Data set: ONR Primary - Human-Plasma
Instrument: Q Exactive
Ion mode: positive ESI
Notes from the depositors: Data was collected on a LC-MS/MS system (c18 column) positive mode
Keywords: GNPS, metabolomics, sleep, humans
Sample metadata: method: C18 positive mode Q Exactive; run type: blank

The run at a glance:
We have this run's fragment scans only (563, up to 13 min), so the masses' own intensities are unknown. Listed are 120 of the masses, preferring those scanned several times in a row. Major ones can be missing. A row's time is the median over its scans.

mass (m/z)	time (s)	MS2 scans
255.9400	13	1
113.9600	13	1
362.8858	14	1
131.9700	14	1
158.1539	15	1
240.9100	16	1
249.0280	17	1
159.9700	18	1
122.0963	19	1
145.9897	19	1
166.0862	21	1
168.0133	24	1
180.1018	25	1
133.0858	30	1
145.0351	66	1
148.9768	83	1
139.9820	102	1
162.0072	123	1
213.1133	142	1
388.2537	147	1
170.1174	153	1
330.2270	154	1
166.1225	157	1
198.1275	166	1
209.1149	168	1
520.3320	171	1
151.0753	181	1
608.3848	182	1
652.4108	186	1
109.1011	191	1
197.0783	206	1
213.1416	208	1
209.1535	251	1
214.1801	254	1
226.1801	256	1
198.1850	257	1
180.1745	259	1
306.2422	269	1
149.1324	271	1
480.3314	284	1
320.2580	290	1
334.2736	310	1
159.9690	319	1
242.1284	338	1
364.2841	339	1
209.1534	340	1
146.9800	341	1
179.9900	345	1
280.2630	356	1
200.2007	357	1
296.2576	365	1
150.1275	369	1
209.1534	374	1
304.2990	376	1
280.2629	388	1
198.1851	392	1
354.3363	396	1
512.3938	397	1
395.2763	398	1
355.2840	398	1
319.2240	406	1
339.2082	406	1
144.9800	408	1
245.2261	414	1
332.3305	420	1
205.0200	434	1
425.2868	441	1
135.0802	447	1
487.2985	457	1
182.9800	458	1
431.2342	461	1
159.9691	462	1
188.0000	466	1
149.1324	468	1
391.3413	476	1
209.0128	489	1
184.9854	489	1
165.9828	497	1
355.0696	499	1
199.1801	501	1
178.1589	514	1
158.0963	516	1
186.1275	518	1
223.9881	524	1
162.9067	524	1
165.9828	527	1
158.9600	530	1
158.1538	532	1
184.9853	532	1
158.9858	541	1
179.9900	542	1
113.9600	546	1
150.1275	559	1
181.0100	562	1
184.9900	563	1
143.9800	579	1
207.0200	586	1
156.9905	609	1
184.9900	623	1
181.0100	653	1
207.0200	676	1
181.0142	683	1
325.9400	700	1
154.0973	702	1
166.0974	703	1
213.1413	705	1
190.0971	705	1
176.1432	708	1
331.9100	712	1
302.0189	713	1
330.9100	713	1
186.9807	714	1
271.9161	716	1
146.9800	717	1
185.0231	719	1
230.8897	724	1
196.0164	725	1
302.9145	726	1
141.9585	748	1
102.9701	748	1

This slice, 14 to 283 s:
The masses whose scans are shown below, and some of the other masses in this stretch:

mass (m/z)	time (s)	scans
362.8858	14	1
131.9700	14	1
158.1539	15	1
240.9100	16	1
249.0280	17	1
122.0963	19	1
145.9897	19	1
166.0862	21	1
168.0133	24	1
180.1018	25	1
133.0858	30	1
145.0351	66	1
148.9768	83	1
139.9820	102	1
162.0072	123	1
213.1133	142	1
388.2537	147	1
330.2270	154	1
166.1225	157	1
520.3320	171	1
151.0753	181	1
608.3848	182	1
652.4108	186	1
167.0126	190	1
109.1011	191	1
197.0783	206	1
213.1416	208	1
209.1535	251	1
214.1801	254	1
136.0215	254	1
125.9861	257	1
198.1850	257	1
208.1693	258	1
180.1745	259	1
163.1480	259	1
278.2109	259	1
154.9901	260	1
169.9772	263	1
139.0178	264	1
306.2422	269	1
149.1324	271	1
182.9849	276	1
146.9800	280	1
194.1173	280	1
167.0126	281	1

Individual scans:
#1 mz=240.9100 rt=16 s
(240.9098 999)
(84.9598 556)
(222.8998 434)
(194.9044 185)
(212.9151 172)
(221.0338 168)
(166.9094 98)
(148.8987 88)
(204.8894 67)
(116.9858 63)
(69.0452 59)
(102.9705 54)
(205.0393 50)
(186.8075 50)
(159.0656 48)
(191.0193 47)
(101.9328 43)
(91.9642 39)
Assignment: Likely inorganic or metal-containing ion.

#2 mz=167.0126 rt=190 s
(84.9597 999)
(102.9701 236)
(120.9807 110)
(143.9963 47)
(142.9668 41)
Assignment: Likely inorganic or metal-containing ion.

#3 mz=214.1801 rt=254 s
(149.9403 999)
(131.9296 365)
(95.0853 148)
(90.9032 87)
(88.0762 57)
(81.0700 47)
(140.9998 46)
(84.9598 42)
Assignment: Ion formula probably C12H24NO2+. This spectrum alone may not be enough to confirm it. Some main peaks are unassigned, so the spectrum may be mixed.

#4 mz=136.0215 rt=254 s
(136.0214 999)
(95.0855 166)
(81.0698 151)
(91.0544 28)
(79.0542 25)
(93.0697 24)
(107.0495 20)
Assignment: Unknown.

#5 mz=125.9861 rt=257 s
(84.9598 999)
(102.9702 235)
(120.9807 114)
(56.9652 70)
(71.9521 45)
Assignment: Reads as calcium adduct ion (CaC3H4NO2+).

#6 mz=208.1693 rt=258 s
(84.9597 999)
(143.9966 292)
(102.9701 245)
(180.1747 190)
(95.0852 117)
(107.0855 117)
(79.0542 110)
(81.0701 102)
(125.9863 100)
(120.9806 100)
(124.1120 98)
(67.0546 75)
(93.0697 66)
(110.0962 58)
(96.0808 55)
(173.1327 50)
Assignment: Ion formula probably C13H22NO+. Some main peaks are unassigned, so the spectrum may be mixed.

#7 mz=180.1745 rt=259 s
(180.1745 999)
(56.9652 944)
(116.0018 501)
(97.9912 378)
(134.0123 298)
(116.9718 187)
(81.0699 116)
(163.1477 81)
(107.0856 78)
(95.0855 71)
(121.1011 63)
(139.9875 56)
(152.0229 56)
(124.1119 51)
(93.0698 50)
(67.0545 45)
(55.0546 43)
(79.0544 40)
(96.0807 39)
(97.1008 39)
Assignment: Composition C12H22N+; not identified further. Possibly formed in the source. Some main peaks are unassigned, so the spectrum may be mixed.

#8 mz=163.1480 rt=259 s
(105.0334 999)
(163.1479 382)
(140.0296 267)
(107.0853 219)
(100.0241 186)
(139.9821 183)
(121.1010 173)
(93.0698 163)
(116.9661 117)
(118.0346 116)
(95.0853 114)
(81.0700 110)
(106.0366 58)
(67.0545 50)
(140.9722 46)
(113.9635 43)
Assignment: Composition C12H19+; not identified further. A better scan would help confirm this. Some main peaks are unassigned, so the spectrum may be mixed.

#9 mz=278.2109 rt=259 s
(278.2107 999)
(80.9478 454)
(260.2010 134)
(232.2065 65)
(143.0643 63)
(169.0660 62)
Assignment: Ion formula probably C17H28NO2+. A better scan would help confirm this.

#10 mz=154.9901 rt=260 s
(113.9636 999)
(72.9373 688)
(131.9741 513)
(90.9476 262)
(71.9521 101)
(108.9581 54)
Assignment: Likely inorganic or metal-containing ion.

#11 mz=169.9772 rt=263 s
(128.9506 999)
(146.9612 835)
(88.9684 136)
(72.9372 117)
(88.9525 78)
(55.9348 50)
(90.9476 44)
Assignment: Likely inorganic or metal-containing ion.

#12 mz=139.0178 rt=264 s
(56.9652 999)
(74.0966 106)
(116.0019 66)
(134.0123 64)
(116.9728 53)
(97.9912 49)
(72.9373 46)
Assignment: Likely inorganic or metal-containing ion.

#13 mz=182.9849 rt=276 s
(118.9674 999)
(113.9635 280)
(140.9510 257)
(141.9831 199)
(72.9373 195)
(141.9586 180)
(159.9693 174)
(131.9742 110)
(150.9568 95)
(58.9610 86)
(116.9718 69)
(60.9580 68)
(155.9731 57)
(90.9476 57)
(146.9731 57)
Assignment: Likely inorganic or metal-containing ion.

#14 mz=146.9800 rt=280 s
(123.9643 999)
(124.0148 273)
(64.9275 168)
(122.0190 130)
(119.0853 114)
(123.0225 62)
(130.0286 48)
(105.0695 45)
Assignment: Likely inorganic or metal-containing ion. A better scan would help confirm this.

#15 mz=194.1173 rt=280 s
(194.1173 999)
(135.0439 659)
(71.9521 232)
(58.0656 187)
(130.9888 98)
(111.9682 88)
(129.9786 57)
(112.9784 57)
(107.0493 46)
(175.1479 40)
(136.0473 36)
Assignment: C11H16NO2+; most likely C11H16NO2 as [M]+. No structure assigned.
Peak formulas, by exact mass:
m/z 58.0656 C3H8N+
m/z 107.0493 C7H7O+
m/z 135.0439 C8H7O2+
m/z 194.1173 C11H16NO2+ (precursor)
Possible structures for C11H16NO2 [M]+ (probability):
(4-carboxyphenyl)methyl-trimethylazanium, C[N+](C)(C)Cc1ccc(C(=O)O)cc1: 0.48
(3-carboxyphenyl)methyl-trimethylazanium, C[N+](C)(C)Cc1cccc(C(=O)O)c1: 0.03
other: 0.49

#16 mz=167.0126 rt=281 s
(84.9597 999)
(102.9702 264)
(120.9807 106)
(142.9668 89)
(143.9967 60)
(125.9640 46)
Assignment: Likely inorganic or metal-containing ion.

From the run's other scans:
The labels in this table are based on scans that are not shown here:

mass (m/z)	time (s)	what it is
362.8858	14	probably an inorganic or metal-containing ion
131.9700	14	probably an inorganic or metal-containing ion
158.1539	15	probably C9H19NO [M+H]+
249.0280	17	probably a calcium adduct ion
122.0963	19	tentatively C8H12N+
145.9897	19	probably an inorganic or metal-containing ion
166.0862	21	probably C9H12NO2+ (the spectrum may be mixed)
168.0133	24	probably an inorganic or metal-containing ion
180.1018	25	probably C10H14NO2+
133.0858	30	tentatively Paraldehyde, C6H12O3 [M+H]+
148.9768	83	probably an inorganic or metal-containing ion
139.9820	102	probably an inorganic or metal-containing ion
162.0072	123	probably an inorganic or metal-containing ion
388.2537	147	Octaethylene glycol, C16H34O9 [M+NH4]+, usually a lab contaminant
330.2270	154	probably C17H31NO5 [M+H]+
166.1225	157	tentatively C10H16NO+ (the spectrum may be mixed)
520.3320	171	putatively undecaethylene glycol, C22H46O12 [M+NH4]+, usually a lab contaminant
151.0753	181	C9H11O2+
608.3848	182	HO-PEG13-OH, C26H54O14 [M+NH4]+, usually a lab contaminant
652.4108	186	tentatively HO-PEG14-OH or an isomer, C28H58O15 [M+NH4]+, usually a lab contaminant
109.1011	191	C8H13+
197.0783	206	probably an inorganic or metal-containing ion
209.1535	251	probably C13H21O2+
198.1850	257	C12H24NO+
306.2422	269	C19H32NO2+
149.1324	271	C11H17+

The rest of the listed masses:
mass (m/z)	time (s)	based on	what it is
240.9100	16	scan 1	probably an inorganic or metal-containing ion
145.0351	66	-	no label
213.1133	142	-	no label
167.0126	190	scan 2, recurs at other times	probably an inorganic or metal-containing ion (perhaps background, or a peak's tail)
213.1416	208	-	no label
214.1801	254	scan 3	tentatively C12H24NO2+ (the spectrum may be mixed)
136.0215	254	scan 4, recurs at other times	no label (perhaps background, or a peak's tail)
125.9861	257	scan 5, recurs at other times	probably a calcium adduct ion (perhaps background, or a peak's tail)
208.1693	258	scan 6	tentatively C13H22NO+ (the spectrum may be mixed)
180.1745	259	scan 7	probably C12H22N+ (the spectrum may be mixed)
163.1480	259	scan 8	probably C12H19+ (the spectrum may be mixed)
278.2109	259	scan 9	tentatively C17H28NO2+
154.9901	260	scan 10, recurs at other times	probably an inorganic or metal-containing ion (perhaps background, or a peak's tail)
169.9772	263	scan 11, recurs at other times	probably an inorganic or metal-containing ion (perhaps background, or a peak's tail)
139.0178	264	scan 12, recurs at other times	probably an inorganic or metal-containing ion (perhaps background, or a peak's tail)
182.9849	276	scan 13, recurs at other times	probably an inorganic or metal-containing ion (perhaps background, or a peak's tail)
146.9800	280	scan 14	probably an inorganic or metal-containing ion
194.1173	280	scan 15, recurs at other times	probably C11H16NO2 [M]+ (perhaps background, or a peak's tail)
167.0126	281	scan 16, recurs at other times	probably an inorganic or metal-containing ion (perhaps background, or a peak's tail)